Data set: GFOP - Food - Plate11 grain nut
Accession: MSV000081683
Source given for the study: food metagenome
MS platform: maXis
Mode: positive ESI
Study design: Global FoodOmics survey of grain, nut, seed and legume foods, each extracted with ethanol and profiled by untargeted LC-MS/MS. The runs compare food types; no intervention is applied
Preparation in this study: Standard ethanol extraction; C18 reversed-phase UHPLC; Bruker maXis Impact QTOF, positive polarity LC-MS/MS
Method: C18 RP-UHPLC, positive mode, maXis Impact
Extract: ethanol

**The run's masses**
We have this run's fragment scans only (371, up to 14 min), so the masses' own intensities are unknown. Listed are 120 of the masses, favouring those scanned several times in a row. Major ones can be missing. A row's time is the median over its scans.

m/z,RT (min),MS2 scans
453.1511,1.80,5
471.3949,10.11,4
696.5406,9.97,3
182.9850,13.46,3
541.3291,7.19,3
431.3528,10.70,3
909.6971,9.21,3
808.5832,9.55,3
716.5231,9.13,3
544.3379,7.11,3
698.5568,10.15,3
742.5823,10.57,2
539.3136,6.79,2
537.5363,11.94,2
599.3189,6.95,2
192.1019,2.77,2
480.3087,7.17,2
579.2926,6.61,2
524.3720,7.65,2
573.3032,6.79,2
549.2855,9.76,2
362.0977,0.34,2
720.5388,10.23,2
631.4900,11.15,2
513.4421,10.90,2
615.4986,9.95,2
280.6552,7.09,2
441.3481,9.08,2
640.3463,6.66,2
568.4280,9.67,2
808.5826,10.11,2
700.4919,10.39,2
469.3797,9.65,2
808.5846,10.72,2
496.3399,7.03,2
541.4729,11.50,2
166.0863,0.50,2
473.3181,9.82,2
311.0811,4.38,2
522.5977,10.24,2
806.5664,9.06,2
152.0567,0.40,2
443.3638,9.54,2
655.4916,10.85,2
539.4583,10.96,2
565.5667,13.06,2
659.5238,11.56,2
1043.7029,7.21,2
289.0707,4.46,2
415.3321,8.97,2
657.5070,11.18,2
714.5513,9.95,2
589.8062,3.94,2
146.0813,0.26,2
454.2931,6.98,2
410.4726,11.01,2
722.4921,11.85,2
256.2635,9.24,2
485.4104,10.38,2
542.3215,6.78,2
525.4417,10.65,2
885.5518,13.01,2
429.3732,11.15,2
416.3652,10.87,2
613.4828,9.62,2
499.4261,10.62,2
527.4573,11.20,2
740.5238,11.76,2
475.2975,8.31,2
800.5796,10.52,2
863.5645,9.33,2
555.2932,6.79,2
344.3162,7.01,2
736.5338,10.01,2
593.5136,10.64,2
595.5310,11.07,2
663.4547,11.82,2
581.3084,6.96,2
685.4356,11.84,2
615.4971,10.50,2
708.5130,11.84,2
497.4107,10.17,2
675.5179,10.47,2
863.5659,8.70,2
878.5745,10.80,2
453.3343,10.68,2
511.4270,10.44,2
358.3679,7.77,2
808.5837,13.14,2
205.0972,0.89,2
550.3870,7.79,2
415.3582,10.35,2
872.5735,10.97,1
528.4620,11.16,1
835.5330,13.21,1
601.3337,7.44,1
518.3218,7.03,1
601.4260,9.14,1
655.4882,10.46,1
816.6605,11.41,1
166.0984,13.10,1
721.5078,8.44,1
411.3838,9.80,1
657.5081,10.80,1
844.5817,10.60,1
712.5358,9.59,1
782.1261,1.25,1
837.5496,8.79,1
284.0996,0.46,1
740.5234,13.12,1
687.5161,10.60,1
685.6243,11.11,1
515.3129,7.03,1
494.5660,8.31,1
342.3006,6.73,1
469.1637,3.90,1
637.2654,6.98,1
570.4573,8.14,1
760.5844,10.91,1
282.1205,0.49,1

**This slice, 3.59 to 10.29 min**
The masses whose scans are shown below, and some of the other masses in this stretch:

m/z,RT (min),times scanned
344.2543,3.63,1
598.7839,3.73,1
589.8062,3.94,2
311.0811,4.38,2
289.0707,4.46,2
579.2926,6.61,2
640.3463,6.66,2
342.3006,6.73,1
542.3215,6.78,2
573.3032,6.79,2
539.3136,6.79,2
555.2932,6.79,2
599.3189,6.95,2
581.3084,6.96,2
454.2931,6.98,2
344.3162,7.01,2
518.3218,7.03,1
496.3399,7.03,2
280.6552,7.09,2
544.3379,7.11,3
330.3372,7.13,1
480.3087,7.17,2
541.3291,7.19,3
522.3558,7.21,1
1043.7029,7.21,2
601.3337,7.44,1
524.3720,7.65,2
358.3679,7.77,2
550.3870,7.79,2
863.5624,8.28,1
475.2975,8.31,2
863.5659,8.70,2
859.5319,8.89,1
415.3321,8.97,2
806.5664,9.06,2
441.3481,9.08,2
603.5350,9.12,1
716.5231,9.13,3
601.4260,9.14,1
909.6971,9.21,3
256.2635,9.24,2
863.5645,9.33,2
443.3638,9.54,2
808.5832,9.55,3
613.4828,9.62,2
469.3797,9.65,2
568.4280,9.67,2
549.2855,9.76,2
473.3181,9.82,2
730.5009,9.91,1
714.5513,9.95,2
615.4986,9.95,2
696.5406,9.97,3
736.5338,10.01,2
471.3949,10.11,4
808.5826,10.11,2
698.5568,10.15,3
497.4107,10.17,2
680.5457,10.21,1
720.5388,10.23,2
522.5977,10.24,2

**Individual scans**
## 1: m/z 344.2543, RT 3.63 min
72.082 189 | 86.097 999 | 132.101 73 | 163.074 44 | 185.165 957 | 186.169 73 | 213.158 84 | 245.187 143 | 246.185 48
C17H34N3O4+; most likely C17H33N3O4 as [M+H]+. No structure assigned. Class: Polypeptides.
Candidates for C17H33N3O4 [M+H]+, with the chance of each:
- Val-Ile-Ile, CCC(C)C(NC(=O)C(NC(=O)C(N)C(C)C)C(C)CC)C(=O)O: 6%
- Val-Ile-Leu, CCC(C)C(NC(=O)C(N)C(C)C)C(=O)NC(CC(C)C)C(=O)O: 4%
- Val-Leu-Ile, CCC(C)C(NC(=O)C(CC(C)C)NC(=O)C(N)C(C)C)C(=O)O: 3%
- other: 87%
Peaks:
- 86.097 C5H12N+
- 185.165 C10H21N2O+
- 246.185 C16H24NO+

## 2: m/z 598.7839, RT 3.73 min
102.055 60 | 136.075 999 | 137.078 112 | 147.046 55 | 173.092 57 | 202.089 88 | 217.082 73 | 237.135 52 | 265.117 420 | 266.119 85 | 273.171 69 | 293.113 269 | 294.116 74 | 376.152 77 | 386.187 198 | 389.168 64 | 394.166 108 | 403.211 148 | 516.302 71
Low-mass fragments fit 173.092 C7H13N2O3+, 136.075 C8H10NO+, 102.055 C4H8NO2+.

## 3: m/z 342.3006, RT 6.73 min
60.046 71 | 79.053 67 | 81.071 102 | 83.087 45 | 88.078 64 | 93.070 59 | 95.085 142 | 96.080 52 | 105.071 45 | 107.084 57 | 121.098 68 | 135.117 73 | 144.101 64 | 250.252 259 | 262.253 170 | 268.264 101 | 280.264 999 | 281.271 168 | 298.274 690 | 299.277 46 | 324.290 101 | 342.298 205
C20H40NO3+; most likely C20H39NO3 as [M+H]+. No structure assigned.
Candidates for C20H39NO3 [M+H]+, with the chance of each:
- 4-(2-aminoethyl)-2-(1-hydroxyethyl)hexadec-9-enoic acid, CCCCCCC=CCCCCC(CCN)CC(C(=O)O)C(C)O: 7%
- CCCCCCC=CCCCC(CCC(C(=O)O)C(C)O)CNC: 5%
- other: 88%
Peaks:
- 81.071 C6H9+
- 93.070 C7H9+
- 95.085 C7H11+
- 96.080 C6H10N+
- 135.117 C10H15+
- 144.101 C7H14NO2+
- 262.253 C18H32N+
- 268.264 C17H34NO+ loss of C3H6O2
- 280.264 C18H34NO+ loss of C2H6O2
- 298.274 C18H36NO2+ loss of C2H4O
- 324.290 C20H38NO2+ loss of H2O
- 342.298 C20H40NO3+ precursor

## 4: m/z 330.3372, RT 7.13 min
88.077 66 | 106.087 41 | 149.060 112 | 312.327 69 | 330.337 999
Composition C20H44NO2+; not identified further.
Peaks:
- 88.077 C4H10NO+
- 106.087 C4H12NO2+
- 312.327 C20H42NO+ loss of H2O
- 330.337 C20H44NO2+ precursor

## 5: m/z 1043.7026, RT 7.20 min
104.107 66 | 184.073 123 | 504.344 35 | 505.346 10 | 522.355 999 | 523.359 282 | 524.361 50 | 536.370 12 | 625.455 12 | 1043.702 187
Composition C52H105N2O14P2+; not identified further. Much of the strong signal is not assigned to this ion.

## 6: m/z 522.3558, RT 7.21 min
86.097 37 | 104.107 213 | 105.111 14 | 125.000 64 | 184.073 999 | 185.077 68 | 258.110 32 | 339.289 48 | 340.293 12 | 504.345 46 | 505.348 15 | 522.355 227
Fragments are those of a lysophosphatidylcholine. Mass fits LPC 18:1, C26H52NO7P, as [M+H]+.
Peaks:
- 104.107 C5H14NO+
- 125.000 C2H6O4P+
- 184.073 C5H15NO4P+
- 339.289 C21H39O3+
- 504.345 C26H51NO6P+ loss of H2O
- 522.355 C26H53NO7P+ precursor

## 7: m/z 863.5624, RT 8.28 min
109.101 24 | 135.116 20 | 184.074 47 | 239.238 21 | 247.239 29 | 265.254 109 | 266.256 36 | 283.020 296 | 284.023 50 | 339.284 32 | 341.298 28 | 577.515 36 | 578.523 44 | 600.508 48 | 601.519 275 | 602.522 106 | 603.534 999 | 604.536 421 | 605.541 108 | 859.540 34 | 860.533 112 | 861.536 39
C45H84O13P+; most likely C45H83O13P as [M+H]+. No structure assigned.
Peaks:
- 601.519 C39H69O4+
- 603.534 C39H71O4+

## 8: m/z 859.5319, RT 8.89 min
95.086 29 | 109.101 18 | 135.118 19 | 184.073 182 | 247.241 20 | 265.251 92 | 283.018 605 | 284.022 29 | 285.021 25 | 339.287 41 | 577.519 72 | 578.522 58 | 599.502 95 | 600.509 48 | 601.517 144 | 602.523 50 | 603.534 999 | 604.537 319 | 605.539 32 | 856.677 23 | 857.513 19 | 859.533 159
Ion formula probably C43H81NaO13P+.
Peaks:
- 265.251 C16H34NaO+
- 283.018 C6H13NaO9P+
- 339.287 C19H40NaO3+
- 577.519 C37H69O4+
- 601.517 C37H70NaO4+
- 859.533 C43H81NaO13P+ precursor

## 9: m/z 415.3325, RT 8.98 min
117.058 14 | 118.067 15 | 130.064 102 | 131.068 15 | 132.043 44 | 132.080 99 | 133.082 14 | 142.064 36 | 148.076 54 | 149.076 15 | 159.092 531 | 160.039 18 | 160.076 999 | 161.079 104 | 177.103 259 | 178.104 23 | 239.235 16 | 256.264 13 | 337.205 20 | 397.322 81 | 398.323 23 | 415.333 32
Tentatively C16 0 N-Acyl Serotonin, CCCCCCCCCCCCCCCC(=O)NCCc1c[nH]c2ccc(O)cc12 or a related isomer (C26H42N2O2, [M+H]+). Class: Indoles and derivatives.
Peaks:
- 130.064 C9H8N+
- 132.080 C9H10N+
- 148.076 C9H10NO+
- 159.092 C10H11N2+
- 160.076 C10H10NO+
- 177.103 C10H13N2O+
- 397.322 C26H41N2O+ loss of H2O
- 415.333 C26H43N2O2+ precursor

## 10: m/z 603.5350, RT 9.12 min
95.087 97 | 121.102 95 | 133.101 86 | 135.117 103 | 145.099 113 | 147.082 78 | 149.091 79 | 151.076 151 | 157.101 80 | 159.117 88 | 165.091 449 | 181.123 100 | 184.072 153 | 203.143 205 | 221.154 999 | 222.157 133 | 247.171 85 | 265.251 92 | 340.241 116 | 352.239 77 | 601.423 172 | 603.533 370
Tentative formulas, best first: C39H71O4+, score 0.72. The first would be C39H70O4 as [M+H]+. Assuming C39H71O4+: assigned ions: 221.154 C14H21O2+, 203.143 C14H19O+, 181.123 C11H17O2+, 165.091 C10H13O2+, 159.117 C12H15+, 157.101 C12H13+, 151.076 C9H11O2+, 135.117 C10H15+, 133.101 C10H13+, 121.102 C9H13+, 95.087 C7H11+.

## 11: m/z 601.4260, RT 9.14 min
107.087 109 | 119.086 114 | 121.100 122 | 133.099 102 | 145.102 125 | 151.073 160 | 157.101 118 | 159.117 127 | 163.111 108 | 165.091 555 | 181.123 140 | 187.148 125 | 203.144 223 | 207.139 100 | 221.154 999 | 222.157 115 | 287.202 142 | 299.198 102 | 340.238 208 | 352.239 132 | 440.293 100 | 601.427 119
Ion formula probably C40H57O4+.
Peaks:
- 119.086 C9H11+
- 145.102 C11H13+
- 157.101 C12H13+
- 159.117 C12H15+
- 163.111 C11H15O+
- 165.091 C10H13O2+
- 181.123 C11H17O2+
- 187.148 C14H19+
- 203.144 C14H19O+
- 207.139 C13H19O2+
- 221.154 C14H21O2+
- 340.238 C23H32O2+•
- 352.239 C24H32O2+•
- 440.293 C28H40O4+•
- 601.427 C40H57O4+ precursor

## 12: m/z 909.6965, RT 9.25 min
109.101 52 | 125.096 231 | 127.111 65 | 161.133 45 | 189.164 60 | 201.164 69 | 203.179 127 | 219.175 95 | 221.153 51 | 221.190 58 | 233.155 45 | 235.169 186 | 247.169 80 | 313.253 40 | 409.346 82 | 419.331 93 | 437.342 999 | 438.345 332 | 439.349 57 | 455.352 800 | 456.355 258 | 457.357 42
Ion formula probably C60H93O6+.
Peaks:
- 109.101 C8H13+
- 125.096 C8H13O+
- 127.111 C8H15O+
- 161.133 C12H17+
- 189.164 C14H21+
- 201.164 C15H21+
- 203.179 C15H23+
- 219.175 C15H23O+
- 221.153 C14H21O2+
- 221.190 C15H25O+
- 235.169 C15H23O2+
- 247.169 C16H23O2+
- 409.346 C29H45O+
- 419.331 C30H43O+
- 437.342 C30H45O2+
- 455.352 C30H47O3+

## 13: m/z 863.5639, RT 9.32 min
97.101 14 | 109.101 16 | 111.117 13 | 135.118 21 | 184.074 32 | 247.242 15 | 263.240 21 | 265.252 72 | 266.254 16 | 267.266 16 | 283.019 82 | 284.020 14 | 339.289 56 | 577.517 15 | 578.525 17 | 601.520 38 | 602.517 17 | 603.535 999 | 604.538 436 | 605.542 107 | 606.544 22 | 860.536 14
C45H84O13P+; most likely C45H83O13P as [M+H]+. No structure assigned. Class: Glycerophospholipids.
Peaks:
- 265.252 C18H33O+
- 339.289 C21H39O3+
- 603.535 C39H71O4+

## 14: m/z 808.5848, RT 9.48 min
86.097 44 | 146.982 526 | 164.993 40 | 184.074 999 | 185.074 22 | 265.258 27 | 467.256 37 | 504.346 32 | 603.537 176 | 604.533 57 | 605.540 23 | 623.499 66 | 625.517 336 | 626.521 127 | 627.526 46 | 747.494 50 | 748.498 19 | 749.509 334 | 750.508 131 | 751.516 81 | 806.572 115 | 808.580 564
Ion formula probably C44H84NNaO8P+. Class: Glycerophospholipids. This scan alone may not settle the call.
Peaks:
- 86.097 C5H12N+
- 146.982 C2H5NaO4P+
- 164.993 C2H7NaO5P+
- 749.509 C41H75NaO8P+ loss of C3H9N
- 808.580 C44H84NNaO8P+ precursor

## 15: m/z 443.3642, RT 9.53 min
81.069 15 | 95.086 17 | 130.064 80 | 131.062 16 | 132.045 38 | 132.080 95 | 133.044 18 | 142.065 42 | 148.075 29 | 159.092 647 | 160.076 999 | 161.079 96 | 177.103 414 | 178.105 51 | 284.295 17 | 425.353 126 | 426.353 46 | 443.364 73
Tentatively C18 0 N-Acyl Serotonin, CCCCCCCCCCCCCCCCCC(=O)NCCc1c[nH]c2ccc(O)cc12 or a related isomer (C28H46N2O2, [M+H]+). Class: Indoles and derivatives.
Peaks:
- 130.064 C9H8N+
- 132.080 C9H10N+
- 142.065 C10H8N+
- 159.092 C10H11N2+
- 160.076 C10H10NO+
- 177.103 C10H13N2O+
- 425.353 C28H45N2O+ loss of H2O
- 443.364 C28H47N2O2+ precursor

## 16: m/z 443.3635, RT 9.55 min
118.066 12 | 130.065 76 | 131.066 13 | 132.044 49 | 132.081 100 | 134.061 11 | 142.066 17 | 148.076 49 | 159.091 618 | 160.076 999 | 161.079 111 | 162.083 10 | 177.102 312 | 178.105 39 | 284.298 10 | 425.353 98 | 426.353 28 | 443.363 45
Tentatively C18 0 N-Acyl Serotonin, CCCCCCCCCCCCCCCCCC(=O)NCCc1c[nH]c2ccc(O)cc12 or a related isomer (C28H46N2O2, [M+H]+). Class: Indoles and derivatives.
Peaks:
- 130.065 C9H8N+
- 132.044 C8H6NO+
- 132.081 C9H10N+
- 148.076 C9H10NO+
- 159.091 C10H11N2+
- 160.076 C10H10NO+
- 177.102 C10H13N2O+
- 425.353 C28H45N2O+ loss of H2O
- 443.363 C28H47N2O2+ precursor

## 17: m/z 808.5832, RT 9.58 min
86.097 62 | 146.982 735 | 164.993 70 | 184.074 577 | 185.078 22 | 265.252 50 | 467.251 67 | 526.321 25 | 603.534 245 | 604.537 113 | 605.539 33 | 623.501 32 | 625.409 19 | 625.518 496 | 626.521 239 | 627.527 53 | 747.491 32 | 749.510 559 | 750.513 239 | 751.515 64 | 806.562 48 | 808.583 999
Composition C44H84NNaO8P+; not identified further. Class: Glycerophospholipids. This scan alone may not settle the call.
Peaks:
- 86.097 C5H12N+
- 146.982 C2H5NaO4P+
- 164.993 C2H7NaO5P+
- 265.252 C18H33O+
- 749.510 C41H75NaO8P+ loss of C3H9N
- 808.583 C44H84NNaO8P+ precursor

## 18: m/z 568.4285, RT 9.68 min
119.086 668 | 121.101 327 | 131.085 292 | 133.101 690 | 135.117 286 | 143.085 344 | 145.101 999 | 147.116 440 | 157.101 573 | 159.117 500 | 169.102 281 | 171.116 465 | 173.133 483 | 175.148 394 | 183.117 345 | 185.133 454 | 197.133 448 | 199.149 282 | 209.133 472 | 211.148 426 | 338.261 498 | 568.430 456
Low-mass fragments fit 173.133 C13H17+, 171.116 C13H15+, 169.102 C13H13+, 159.117 C12H15+, 157.101 C12H13+, 147.116 C11H15+, 145.101 C11H13+, 135.117 C10H15+, 133.101 C10H13+, 131.085 C10H11+, 121.101 C9H13+, 119.086 C9H11+. Tentative formulas, best first: C36H59NO2P+, score 0.10.

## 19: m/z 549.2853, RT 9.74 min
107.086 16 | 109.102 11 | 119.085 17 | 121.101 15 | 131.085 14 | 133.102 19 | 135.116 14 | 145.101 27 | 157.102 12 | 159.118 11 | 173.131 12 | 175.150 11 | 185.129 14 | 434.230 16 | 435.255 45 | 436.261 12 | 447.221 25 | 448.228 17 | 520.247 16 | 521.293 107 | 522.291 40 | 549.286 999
Ion formula probably C33H41O7+.

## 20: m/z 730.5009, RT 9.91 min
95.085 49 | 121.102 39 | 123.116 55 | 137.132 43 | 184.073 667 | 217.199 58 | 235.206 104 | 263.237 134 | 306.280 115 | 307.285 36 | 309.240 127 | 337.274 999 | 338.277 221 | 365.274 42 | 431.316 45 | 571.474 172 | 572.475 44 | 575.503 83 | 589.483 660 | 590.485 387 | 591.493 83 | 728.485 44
Ion formula probably C39H73NO9P+.
Peaks:
- 95.085 C7H11+
- 123.116 C9H15+
- 137.132 C10H17+
- 184.073 C5H15NO4P+
- 235.206 C16H27O+
- 263.237 C18H31O+
- 306.280 C20H36NO+
- 337.274 C21H37O3+
- 431.316 C27H43O4+
- 571.474 C37H63O4+
- 575.503 C37H67O4+
- 589.483 C37H65O5+
- 590.485 C37H67O3P+•

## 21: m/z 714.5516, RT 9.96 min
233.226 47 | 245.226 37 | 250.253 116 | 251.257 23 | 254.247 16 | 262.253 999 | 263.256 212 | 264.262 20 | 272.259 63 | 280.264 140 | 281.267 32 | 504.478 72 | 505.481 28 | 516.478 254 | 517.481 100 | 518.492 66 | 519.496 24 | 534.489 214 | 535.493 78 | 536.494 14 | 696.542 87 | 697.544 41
Tentatively the lipid HexCer 34:2;O3 (C40H75NO9, [M+H]+).
Peaks:
- 233.226 C17H29+
- 250.253 C17H32N+
- 262.253 C18H32N+
- 272.259 C16H34NO2+
- 280.264 C18H34NO+
- 504.478 C33H62NO2+
- 516.478 C34H62NO2+
- 518.492 C34H64NO2+
- 534.489 C34H64NO3+
- 696.542 C40H74NO8+ loss of H2O

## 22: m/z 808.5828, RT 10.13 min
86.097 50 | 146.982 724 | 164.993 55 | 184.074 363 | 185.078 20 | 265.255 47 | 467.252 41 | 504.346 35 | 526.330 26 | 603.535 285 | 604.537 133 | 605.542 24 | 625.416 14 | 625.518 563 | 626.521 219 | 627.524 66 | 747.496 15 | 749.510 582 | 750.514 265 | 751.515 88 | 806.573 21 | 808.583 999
C44H84NNaO8P+; most likely C44H84NO8P as [M+Na]+. No structure assigned. Class: Glycerophospholipids.
Peaks:
- 86.097 C5H12N+
- 146.982 C2H5NaO4P+
- 164.993 C2H7NaO5P+
- 467.252 C23H41NaO6P+
- 504.346 C26H51NO6P+
- 603.535 C39H71O4+
- 749.510 C41H75NaO8P+ loss of C3H9N
- 808.583 C44H84NNaO8P+ precursor

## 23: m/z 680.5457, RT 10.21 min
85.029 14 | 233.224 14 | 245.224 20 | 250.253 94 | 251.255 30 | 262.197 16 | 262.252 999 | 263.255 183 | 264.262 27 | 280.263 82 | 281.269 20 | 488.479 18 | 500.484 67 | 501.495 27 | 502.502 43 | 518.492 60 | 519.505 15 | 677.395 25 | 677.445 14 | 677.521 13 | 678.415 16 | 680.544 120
Composition C40H74NO7+; not identified further. This ion alone may not settle the call.

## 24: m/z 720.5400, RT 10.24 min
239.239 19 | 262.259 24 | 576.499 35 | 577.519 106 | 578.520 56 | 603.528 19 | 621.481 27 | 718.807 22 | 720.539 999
Composition C40H75NNaO8+; not identified further. This ion alone may not settle the call.

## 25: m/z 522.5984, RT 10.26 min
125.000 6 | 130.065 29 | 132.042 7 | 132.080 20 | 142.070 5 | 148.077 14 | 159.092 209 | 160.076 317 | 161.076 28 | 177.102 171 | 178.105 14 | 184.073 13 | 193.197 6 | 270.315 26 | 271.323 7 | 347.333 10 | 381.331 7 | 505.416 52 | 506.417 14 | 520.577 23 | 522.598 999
Ion formula probably C36H76N+. This scan alone may not settle the call.

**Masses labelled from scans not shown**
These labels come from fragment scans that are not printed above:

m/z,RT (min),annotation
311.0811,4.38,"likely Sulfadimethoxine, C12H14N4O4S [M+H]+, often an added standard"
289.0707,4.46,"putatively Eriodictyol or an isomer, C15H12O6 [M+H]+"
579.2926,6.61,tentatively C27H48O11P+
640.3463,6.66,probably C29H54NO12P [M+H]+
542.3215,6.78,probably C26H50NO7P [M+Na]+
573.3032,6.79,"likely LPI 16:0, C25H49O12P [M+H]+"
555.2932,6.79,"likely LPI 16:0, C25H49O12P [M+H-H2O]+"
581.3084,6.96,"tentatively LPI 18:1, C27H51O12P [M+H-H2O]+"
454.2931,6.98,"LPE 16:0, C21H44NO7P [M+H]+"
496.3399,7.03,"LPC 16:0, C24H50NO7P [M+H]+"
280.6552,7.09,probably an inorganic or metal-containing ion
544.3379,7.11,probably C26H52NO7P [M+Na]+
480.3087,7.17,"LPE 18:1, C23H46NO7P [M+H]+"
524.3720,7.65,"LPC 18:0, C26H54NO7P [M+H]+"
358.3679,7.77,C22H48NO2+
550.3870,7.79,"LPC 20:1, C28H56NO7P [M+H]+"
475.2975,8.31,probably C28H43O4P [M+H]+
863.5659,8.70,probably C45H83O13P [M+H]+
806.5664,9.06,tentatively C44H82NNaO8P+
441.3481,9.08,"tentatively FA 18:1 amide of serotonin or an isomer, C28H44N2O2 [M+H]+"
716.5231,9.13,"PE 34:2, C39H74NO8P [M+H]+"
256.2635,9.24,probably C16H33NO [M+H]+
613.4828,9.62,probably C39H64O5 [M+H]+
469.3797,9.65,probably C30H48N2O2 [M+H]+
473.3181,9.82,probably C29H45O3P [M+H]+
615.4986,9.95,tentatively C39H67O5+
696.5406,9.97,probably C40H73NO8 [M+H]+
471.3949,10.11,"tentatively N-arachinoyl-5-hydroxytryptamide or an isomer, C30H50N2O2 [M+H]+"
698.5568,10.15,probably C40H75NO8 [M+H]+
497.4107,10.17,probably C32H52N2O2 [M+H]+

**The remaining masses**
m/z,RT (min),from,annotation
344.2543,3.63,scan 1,probably C17H33N3O4 [M+H]+
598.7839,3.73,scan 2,no label
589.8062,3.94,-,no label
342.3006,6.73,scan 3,probably C20H39NO3 [M+H]+
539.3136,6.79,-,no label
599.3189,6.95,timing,probably [M+H]+ of the molecule that gives 581.3084 (tentatively LPI 18:1)
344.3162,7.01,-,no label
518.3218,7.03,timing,probably [M+Na]+ of the molecule that gives 496.3399 (LPC 16:0)
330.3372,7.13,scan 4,C20H44NO2+
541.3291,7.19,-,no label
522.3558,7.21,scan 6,"LPC 18:1, C26H52NO7P [M+H]+"
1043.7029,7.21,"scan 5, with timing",probably [2M+H]+ of the molecule that gives 522.3558 (LPC 18:1)
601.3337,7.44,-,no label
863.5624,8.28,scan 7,probably C45H83O13P [M+H]+
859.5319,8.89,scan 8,tentatively C43H81NaO13P+
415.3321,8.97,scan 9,"tentatively C16 0 N-Acyl Serotonin or an isomer, C26H42N2O2 [M+H]+"
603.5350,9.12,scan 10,no label
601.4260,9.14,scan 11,tentatively C40H57O4+
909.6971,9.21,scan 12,tentatively C60H93O6+
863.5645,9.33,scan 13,probably C45H83O13P [M+H]+
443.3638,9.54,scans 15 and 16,"tentatively C18 0 N-Acyl Serotonin or an isomer, C28H46N2O2 [M+H]+"
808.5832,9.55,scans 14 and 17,tentatively C44H84NNaO8P+
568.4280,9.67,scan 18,no label
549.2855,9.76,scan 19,tentatively C33H41O7+
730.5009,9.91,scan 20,tentatively C39H73NO9P+
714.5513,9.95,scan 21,"tentatively HexCer 34:2;O3, C40H75NO9 [M+H]+"
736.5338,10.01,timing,probably [M+Na]+ of the molecule that gives 714.5513 (tentatively HexCer 34:2;O3)
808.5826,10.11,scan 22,probably C44H84NO8P [M+Na]+
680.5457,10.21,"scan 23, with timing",probably [M+H-H2O]+ of the molecule that gives 698.5568 (C40H75NO8)
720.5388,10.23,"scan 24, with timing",probably [M+Na]+ of the molecule that gives 698.5568 (C40H75NO8)
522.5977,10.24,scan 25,tentatively C36H76N+

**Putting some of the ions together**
- At 6.96 min, 2 masses probably come from one molecule, tentatively LPI 18:1 (C27H51O12P): 581.3084 [M+H-H2O]+ and 599.3189 [M+H]+.
- At 7.03 min, 2 masses probably come from one molecule, LPC 16:0 (C24H50NO7P): 496.3399 [M+H]+ and 518.3218 [M+Na]+.
- At 7.21 min, 2 masses probably come from one molecule, LPC 18:1 (C26H52NO7P): 522.3558 [M+H]+ and 1043.7029 [2M+H]+.
- At 9.95 min, 2 masses probably come from one molecule, tentatively HexCer 34:2;O3 (C40H75NO9): 714.5513 [M+H]+ and 736.5338 [M+Na]+.
- At 10.15 min, 3 masses probably come from one molecule, C40H75NO8: 698.5568 [M+H]+, 720.5388 [M+Na]+ and 680.5457 [M+H-H2O]+.